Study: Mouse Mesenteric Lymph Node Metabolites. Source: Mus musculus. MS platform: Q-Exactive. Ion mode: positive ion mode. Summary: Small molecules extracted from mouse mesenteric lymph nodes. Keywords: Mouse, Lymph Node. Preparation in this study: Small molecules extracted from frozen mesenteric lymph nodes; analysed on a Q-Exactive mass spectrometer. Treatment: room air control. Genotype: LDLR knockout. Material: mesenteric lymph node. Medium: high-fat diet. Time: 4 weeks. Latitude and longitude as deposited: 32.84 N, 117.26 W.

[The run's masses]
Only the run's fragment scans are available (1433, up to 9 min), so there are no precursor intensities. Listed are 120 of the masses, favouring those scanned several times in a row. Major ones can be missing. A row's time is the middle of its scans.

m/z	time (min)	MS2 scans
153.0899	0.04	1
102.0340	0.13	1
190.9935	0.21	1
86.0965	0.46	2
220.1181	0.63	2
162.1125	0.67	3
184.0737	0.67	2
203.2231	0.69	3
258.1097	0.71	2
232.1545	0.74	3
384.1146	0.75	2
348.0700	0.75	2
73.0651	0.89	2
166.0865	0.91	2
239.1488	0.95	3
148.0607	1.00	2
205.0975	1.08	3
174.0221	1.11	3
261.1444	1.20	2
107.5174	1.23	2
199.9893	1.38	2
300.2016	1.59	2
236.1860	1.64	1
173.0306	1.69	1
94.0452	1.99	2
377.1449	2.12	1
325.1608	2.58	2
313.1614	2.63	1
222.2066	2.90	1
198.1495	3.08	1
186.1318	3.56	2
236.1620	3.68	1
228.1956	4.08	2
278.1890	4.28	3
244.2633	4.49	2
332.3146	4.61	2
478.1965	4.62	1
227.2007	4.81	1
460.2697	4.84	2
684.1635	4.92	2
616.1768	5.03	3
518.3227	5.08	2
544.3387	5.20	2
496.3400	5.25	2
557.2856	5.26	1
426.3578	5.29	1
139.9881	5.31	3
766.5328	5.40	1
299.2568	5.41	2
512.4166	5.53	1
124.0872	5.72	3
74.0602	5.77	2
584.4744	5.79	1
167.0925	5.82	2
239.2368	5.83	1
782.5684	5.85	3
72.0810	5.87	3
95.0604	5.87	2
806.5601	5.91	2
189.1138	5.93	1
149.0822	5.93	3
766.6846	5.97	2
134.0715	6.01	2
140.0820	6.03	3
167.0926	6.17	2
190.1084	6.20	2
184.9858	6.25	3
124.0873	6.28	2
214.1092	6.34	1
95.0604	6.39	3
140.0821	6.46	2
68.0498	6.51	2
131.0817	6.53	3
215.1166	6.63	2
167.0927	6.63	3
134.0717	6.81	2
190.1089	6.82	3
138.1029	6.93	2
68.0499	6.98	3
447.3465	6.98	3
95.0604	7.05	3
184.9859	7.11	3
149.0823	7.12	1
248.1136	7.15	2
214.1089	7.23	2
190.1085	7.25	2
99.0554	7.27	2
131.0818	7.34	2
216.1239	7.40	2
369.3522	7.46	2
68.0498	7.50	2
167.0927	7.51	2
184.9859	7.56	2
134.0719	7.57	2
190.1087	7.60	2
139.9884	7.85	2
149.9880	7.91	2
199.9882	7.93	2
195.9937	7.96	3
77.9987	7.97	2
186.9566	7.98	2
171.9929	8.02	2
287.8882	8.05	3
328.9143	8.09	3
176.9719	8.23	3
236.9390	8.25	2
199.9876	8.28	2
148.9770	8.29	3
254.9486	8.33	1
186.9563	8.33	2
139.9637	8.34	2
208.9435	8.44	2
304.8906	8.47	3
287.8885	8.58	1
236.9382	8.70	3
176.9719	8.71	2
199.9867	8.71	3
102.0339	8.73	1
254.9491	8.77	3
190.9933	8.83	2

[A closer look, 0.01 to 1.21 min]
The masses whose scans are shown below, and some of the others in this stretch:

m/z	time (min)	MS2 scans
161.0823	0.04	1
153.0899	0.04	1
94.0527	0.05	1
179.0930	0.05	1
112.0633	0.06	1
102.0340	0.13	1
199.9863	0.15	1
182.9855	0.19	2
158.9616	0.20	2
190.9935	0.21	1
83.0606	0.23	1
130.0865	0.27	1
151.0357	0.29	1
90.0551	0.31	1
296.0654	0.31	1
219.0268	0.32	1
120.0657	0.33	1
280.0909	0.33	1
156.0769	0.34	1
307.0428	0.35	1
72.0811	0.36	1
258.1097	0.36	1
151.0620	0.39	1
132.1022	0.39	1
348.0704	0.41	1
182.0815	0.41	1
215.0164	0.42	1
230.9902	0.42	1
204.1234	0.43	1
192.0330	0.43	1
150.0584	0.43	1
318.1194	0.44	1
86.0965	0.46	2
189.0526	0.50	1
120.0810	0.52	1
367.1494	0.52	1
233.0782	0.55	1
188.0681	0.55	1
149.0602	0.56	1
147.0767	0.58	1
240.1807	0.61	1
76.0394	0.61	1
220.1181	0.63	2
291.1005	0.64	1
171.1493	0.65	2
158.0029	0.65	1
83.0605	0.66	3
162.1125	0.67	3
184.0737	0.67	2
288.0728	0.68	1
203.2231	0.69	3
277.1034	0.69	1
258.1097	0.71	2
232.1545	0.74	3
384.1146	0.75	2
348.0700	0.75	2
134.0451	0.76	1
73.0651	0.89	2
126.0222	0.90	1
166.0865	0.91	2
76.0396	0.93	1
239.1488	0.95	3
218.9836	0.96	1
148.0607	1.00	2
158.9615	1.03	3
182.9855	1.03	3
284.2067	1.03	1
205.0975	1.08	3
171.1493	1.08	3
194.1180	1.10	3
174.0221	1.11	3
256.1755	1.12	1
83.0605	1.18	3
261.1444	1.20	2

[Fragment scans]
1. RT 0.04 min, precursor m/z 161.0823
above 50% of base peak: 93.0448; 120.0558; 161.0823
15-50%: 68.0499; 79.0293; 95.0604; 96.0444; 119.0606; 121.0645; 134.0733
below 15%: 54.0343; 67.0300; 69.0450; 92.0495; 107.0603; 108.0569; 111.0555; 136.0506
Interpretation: The ion is C8H9N4+.
Peaks:
m/z 54.0343 C3H4N+ loss of C5H5N3
m/z 67.0300 C3H3N2+ loss of C5H6N2
m/z 68.0499 C4H6N+ loss of C4H3N3
m/z 69.0450 C3H5N2+ loss of C5H4N2
m/z 79.0293 C4H3N2+ loss of C4H6N2
m/z 92.0495 C6H6N+ loss of C2H3N3
m/z 93.0448 C5H5N2+ loss of C3H4N2
m/z 95.0604 C5H7N2+ loss of C3H2N2
m/z 107.0603 C6H7N2+ loss of C2H2N2
m/z 119.0606 C7H7N2+ loss of CH2N2
m/z 120.0558 C6H6N3+ loss of C2H3N
m/z 121.0645 C6H7N3+•
m/z 161.0823 precursor

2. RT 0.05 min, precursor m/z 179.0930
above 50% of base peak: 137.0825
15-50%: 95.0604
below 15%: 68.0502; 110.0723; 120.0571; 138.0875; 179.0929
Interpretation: The ion is C8H11N4O+.
Peaks:
m/z 95.0604 C5H7N2+ loss of C3H4N2O
m/z 137.0825 C6H9N4+ loss of C2H2O
m/z 179.0929 precursor

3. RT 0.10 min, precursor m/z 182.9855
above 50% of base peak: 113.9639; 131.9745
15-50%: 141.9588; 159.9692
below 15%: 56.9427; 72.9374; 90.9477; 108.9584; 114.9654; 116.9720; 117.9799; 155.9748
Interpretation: Likely inorganic or metal-containing ion.

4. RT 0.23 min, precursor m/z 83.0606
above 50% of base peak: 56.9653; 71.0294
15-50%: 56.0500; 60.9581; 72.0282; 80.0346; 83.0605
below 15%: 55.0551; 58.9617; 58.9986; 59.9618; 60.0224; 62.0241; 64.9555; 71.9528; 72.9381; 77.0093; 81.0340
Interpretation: Best ion formula, uncertain: C4H7N2+. This scan alone may not settle the call. Some main peaks are unassigned, so the spectrum may be mixed.

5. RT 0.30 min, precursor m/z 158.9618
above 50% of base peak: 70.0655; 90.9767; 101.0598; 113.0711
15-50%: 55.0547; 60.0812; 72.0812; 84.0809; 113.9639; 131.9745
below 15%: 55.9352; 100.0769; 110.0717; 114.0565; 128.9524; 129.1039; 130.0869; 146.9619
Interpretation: Likely salt cluster ion. This scan alone may not settle the call.

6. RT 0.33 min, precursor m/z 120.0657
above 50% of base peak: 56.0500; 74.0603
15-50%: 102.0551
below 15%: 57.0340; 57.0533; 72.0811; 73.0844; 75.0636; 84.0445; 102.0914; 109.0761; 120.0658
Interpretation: Likely formula C4H9NO3 ([M+H]+, ion C4H10NO3+). Class: Carboxylic acids and derivatives.
Ranked candidates for C4H9NO3 [M+H]+:
threonine, CC(O)C(N)C(=O)O (16%)
none of these (84%)
Peaks:
m/z 56.0500 C3H6N+ loss of CH2O2 + H2O
m/z 74.0603 C3H8NO+ loss of CH2O2
m/z 84.0445 C4H6NO+ loss of 2 H2O
m/z 102.0551 C4H8NO2+ loss of H2O
m/z 120.0658 precursor

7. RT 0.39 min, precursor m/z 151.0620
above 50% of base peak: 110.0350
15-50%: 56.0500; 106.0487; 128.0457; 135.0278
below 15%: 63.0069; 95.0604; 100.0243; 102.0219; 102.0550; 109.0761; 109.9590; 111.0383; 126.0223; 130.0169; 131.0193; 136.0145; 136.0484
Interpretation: The ion is C6H7N4O+.
Peaks:
m/z 56.0500 C3H6N+ loss of C3HN3O
m/z 95.0604 C5H7N2+ loss of CN2O
m/z 110.0350 C4H4N3O+ loss of C2H3N

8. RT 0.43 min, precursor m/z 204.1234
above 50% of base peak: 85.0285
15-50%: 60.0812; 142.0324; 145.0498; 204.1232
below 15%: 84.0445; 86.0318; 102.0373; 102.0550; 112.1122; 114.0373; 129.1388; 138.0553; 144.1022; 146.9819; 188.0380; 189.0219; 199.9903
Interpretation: The ion is C9H18NO4+.
Peaks:
m/z 60.0812 C3H10N+ loss of C6H8O4
m/z 84.0445 C4H6NO+ loss of C5H12O3
m/z 85.0285 C4H5O2+ loss of C5H13NO2
m/z 102.0550 C4H8NO2+ loss of C5H10O2
m/z 112.1122 C7H14N+ loss of C2H4O4
m/z 145.0498 C6H9O4+ loss of C3H9N
m/z 204.1232 precursor

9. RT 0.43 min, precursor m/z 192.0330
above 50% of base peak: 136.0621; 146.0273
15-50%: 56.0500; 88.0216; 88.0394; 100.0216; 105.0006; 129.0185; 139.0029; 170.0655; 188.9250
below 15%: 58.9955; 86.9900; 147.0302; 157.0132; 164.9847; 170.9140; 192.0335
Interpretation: Likely formula C6H9NO4S ([M+H]+, ion C6H10NO4S+). Class: Carboxylic acids and derivatives.
Ranked candidates for C6H9NO4S [M+H]+:
2-methyl-1,3-thiazolidine-2,4-dicarboxylic acid, CC1(C(=O)O)NC(C(=O)O)CS1 (26%)
thiomorpholine-3,5-dicarboxylic acid, O=C(O)C1CSCC(C(=O)O)N1 (12%)
2-(carboxymethyl)-1,3-thiazolidine-4-carboxylic acid, O=C(O)CC1NC(C(=O)O)CS1 (10%)
thiomorpholine-2,5-dicarboxylic acid, O=C(O)C1CSC(C(=O)O)CN1 (7%)
none of these (45%)
Peaks:
m/z 56.0500 C3H6N+ loss of C3H4O4S
m/z 58.9955 C2H3S+ loss of C4H7NO4
m/z 86.9900 C3H3OS+ loss of C3H7NO3
m/z 88.0216 C3H6NS+ loss of C3H4O4
m/z 88.0394 C3H6NO2+ loss of C3H4O2S
m/z 100.0216 C4H6NS+ loss of C2H4O4
m/z 105.0006 C3H5O2S+ loss of C3H5NO2
m/z 129.0185 C5H5O4+ loss of CH5NS
m/z 146.0273 C5H8NO2S+ loss of CH2O2
m/z 192.0335 precursor

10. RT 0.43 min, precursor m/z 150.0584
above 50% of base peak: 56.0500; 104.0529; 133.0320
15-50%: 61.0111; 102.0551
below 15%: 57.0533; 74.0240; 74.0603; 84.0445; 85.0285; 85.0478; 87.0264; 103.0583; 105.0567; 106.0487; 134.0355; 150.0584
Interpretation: Methionine, C5H11NO2S, [M+H]+, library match (level 2). SMILES CSCCC(N)C(=O)O. Belongs to Carboxylic acids and derivatives.
Peaks:
m/z 56.0500 C3H6N+ loss of C2H6O2S
m/z 61.0111 C2H5S+ loss of C3H7NO2
m/z 74.0240 C2H4NO2+ loss of C3H8S
m/z 74.0603 C3H8NO+ loss of C2H4OS
m/z 84.0445 C4H6NO+
m/z 85.0285 C4H5O2+
m/z 87.0264 C4H7S+ loss of CH5NO2
m/z 102.0551 C4H8NO2+ loss of CH4S
m/z 104.0529 C4H10NS+ loss of CH2O2
m/z 133.0320 C5H9O2S+ loss of NH3
m/z 150.0584 precursor

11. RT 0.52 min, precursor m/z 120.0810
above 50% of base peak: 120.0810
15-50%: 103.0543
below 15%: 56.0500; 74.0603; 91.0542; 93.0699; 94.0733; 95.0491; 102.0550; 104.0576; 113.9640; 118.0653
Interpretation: The ion is C8H10N+.
Peaks:
m/z 56.0500 C3H6N+ loss of C5H4
m/z 91.0542 C7H7+ loss of CH3N
m/z 93.0699 C7H9+ loss of HCN
m/z 103.0543 C8H7+ loss of NH3
m/z 120.0810 precursor

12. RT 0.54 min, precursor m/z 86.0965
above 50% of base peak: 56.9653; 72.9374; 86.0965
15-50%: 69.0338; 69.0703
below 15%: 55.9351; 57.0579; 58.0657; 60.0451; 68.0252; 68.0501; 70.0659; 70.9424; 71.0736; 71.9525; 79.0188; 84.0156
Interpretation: The ion is C5H12N+. Possibly formed in the source. Some main peaks are unassigned, so the spectrum may be mixed.

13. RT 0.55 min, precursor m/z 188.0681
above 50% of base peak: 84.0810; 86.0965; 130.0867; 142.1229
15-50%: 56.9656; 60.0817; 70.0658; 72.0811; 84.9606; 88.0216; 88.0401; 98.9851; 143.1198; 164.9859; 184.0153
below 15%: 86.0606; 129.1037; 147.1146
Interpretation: Small ions: 88.0401 C3H6NO2+, 86.0606 C4H8NO+, 84.0810 C5H10N+, 70.0658 C4H8N+, 60.0817 C3H10N+. No confident formula. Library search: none.

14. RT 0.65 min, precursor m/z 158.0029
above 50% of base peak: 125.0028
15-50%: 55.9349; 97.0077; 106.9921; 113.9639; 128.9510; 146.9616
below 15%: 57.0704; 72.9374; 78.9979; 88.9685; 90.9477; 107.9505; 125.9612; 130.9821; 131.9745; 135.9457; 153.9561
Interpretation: Likely inorganic or metal-containing ion. This scan alone may not settle the call.

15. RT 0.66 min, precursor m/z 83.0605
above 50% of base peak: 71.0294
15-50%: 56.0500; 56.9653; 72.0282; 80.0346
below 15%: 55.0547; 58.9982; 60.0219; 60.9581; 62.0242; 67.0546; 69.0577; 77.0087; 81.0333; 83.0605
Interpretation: Best ion formula, uncertain: C4H7N2+. This spectrum alone may not be enough to confirm it. Some main peaks are unassigned, so the spectrum may be mixed.

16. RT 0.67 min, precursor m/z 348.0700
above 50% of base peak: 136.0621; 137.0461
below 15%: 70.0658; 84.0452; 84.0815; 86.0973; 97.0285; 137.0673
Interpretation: Likely adenosine 5'-monophosphate, Nc1ncnc2c1ncn2C1OC(COP(=O)(O)O)C(O)C1O (C10H14N5O7P, [M+H]+). Class: Purine nucleotides.
Ranked candidates for C10H14N5O7P [M+H]+:
adenosine 5'-monophosphate, Nc1ncnc2c1ncn2C1OC(COP(=O)(O)O)C(O)C1O (79%)
3'-AMP, Nc1ncnc2c1ncn2C1OC(CO)C(OP(=O)(O)O)C1O (3%)
none of these (18%)
Peaks:
m/z 86.0973 C5H12N+
m/z 97.0285 C5H5O2+
m/z 136.0621 C5H6N5+ protonated adenine
m/z 137.0461 C5H5N4O+

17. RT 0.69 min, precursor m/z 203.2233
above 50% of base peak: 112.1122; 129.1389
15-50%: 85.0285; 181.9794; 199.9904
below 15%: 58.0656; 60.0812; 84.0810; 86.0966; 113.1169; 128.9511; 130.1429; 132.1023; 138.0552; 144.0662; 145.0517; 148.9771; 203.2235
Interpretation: Best structure, with high confidence: Spermine, NCCCNCCCCNCCCN (C10H26N4, [M+H]+). Some main peaks are unassigned, so the spectrum may be mixed.

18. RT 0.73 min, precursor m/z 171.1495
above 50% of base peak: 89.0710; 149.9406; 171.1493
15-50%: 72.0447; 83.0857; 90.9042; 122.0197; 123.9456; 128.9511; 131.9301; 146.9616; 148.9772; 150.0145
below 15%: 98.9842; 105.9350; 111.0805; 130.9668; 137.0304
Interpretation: Best ion formula, uncertain: C9H19N2O+. Some main peaks are unassigned, so the spectrum may be mixed.

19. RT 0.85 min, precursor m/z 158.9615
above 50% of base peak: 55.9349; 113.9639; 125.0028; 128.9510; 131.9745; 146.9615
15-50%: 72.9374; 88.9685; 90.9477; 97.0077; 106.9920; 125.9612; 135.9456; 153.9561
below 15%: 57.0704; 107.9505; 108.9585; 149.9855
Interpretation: Likely salt cluster ion.

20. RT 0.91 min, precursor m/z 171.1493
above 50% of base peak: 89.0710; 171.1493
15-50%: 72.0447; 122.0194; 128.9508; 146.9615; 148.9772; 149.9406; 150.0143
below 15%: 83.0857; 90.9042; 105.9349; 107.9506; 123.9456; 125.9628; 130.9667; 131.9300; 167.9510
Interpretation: Likely formula C9H18N2O ([M+H]+, ion C9H19N2O+).

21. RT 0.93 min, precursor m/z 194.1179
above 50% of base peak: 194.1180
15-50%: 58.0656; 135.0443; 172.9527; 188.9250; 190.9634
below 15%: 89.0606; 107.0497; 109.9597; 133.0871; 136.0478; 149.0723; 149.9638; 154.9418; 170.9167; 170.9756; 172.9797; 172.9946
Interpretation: Best ion formula, uncertain: C11H16NO2+.

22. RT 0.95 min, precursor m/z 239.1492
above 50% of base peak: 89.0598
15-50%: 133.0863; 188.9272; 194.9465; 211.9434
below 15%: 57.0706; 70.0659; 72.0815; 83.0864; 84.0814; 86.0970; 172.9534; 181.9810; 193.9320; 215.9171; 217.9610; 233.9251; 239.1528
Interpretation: Tentatively pentaethylene glycol, OCCOCCOCCOCCOCCO (C10H22O6, [M+H]+).
Ranked candidates for C10H22O6 [M+H]+:
pentaethylene glycol, OCCOCCOCCOCCOCCO (70%)
none of these (30%)
Peaks:
m/z 57.0706 C4H9+ loss of C6H14O6
m/z 83.0864 C6H11+
m/z 89.0598 C4H9O2+ loss of C6H14O4
m/z 133.0863 C6H13O3+ loss of C4H10O3

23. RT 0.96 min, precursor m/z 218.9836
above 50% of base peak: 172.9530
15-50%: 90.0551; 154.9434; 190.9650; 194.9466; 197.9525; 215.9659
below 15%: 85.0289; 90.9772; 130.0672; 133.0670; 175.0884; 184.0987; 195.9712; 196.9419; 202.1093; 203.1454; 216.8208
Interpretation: No confident formula. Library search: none.

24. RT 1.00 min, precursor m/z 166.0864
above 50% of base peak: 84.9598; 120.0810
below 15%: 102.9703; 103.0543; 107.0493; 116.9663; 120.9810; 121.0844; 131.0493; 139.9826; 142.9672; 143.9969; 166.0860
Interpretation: Likely Phenylalanine, NC(Cc1ccccc1)C(=O)O (C9H11NO2, [M+H]+). This scan alone may not settle the call.
Ranked candidates for C9H11NO2 [M+H]+:
Phenylalanine, NC(Cc1ccccc1)C(=O)O (83%)
none of these (17%)
Peaks:
m/z 120.0810 C8H10N+ phenylalanine immonium
m/z 166.0860 precursor

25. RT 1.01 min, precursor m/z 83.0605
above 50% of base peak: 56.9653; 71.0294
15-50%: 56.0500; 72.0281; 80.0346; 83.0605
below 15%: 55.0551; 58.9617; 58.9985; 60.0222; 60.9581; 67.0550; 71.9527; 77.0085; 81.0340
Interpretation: Best ion formula, uncertain: C4H7N2+. This spectrum alone may not be enough to confirm it. Some main peaks are unassigned, so the spectrum may be mixed.

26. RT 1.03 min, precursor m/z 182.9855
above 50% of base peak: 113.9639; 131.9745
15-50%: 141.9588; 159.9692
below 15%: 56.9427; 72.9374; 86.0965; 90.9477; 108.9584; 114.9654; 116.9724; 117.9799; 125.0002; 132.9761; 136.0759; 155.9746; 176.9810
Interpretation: Likely inorganic or metal-containing ion.

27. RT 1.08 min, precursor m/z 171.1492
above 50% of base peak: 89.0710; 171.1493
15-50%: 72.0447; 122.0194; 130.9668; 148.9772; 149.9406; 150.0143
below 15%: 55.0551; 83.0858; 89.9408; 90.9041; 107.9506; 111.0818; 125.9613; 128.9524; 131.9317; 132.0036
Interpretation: The ion is C9H19N2O+. This scan alone may not settle the call.

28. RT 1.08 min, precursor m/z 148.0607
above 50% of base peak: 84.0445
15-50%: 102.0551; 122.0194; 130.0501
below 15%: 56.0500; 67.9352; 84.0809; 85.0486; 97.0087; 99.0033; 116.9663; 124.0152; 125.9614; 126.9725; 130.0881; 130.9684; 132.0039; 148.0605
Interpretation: Neutral losses: H2O to 130.0501, CH2O2 to 102.0551, CH2O2 + H2O to 84.0445. Small ions: 130.0501 C5H8NO3+, 102.0551 C4H8NO2+, 84.0445 C4H6NO+. No confident formula. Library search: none.

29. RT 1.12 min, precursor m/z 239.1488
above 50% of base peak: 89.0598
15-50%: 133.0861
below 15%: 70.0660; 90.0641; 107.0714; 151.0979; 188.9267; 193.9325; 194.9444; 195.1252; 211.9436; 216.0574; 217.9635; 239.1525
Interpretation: Likely pentaethylene glycol, OCCOCCOCCOCCOCCO (C10H22O6, [M+H]+). Class: Organooxygen compounds.
Ranked candidates for C10H22O6 [M+H]+:
pentaethylene glycol, OCCOCCOCCOCCOCCO (76%)
none of these (24%)
Peaks:
m/z 89.0598 C4H9O2+ loss of C6H14O4
m/z 133.0861 C6H13O3+ loss of C4H10O3

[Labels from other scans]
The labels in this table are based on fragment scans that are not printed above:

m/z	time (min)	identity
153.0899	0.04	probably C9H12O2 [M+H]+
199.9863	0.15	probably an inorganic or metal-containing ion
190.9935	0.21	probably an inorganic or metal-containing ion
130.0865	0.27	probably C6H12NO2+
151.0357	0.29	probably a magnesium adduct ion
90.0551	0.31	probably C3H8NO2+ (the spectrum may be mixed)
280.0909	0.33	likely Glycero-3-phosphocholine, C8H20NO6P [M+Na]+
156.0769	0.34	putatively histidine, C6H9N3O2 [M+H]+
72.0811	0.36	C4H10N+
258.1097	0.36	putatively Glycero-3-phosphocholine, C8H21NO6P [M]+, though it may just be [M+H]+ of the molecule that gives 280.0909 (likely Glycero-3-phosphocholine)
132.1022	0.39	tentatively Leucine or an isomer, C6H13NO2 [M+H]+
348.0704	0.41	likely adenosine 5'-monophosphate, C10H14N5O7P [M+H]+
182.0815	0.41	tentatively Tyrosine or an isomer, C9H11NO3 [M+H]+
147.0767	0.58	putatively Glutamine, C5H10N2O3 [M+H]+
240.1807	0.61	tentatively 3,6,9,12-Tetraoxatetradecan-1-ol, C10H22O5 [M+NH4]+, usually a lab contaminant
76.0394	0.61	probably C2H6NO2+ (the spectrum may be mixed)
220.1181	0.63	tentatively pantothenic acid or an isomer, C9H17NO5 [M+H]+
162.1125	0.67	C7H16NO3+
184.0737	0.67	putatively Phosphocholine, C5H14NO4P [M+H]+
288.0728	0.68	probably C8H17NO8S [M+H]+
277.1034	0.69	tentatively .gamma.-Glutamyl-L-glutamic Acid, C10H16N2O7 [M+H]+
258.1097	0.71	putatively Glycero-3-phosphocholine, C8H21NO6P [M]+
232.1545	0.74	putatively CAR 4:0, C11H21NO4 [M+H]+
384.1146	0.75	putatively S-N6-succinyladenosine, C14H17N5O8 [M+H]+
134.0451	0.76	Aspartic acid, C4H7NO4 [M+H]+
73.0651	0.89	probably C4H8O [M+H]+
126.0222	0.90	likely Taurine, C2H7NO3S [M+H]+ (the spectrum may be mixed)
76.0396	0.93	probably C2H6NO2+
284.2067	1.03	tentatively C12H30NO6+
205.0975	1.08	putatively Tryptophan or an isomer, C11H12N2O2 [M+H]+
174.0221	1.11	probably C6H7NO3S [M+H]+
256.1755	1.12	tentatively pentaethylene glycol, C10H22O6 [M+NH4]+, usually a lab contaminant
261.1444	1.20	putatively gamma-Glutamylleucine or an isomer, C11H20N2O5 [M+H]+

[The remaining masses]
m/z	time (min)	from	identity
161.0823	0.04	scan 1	C8H9N4+
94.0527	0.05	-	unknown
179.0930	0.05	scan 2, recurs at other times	C8H11N4O+ (perhaps background, or a peak's tail)
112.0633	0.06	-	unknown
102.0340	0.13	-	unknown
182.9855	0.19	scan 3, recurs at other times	probably an inorganic or metal-containing ion (perhaps background, or a peak's tail)
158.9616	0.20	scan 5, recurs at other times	probably a salt cluster ion (perhaps background, or a peak's tail)
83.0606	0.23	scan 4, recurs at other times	tentatively C4H7N2+ (the spectrum may be mixed) (perhaps background, or a peak's tail)
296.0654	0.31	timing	probably [M+K]+ of the molecule that gives 280.0909 (likely Glycero-3-phosphocholine)
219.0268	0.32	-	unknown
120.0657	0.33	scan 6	probably C4H9NO3 [M+H]+
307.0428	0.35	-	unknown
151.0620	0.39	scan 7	C6H7N4O+
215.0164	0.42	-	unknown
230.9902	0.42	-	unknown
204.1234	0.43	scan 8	C9H18NO4+
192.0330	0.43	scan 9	probably C6H9NO4S [M+H]+
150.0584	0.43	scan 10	putatively Methionine, C5H11NO2S [M+H]+
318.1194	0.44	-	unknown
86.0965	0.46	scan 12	probably C5H12N+ (the spectrum may be mixed)
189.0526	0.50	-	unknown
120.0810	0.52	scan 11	C8H10N+
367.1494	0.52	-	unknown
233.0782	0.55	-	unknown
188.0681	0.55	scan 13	unknown
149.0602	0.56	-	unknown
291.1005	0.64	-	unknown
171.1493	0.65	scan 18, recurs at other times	tentatively C9H19N2O+ (the spectrum may be mixed) (perhaps background, or a peak's tail)
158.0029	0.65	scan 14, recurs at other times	probably an inorganic or metal-containing ion (perhaps background, or a peak's tail)
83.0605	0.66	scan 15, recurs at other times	tentatively C4H7N2+ (the spectrum may be mixed) (perhaps background, or a peak's tail)
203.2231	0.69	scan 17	likely Spermine, C10H26N4 [M+H]+ (the spectrum may be mixed)
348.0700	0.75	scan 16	likely adenosine 5'-monophosphate, C10H14N5O7P [M+H]+
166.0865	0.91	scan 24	likely Phenylalanine, C9H11NO2 [M+H]+
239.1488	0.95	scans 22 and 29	likely pentaethylene glycol, C10H22O6 [M+H]+, usually a lab contaminant
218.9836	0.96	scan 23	unknown
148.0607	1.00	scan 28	unknown
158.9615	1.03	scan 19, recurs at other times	probably a salt cluster ion (perhaps background, or a peak's tail)
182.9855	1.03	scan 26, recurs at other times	probably an inorganic or metal-containing ion (perhaps background, or a peak's tail)
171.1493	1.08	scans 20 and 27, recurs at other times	probably C9H18N2O [M+H]+ (perhaps background, or a peak's tail)
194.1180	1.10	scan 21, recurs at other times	tentatively C11H16NO2+ (perhaps background, or a peak's tail)
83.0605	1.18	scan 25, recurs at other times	tentatively C4H7N2+ (the spectrum may be mixed) (perhaps background, or a peak's tail)

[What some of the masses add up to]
- At 0.33 min, 2 masses probably come from one molecule, likely Glycero-3-phosphocholine (C8H20NO6P): 280.0909 [M+Na]+ and 296.0654 [M+K]+.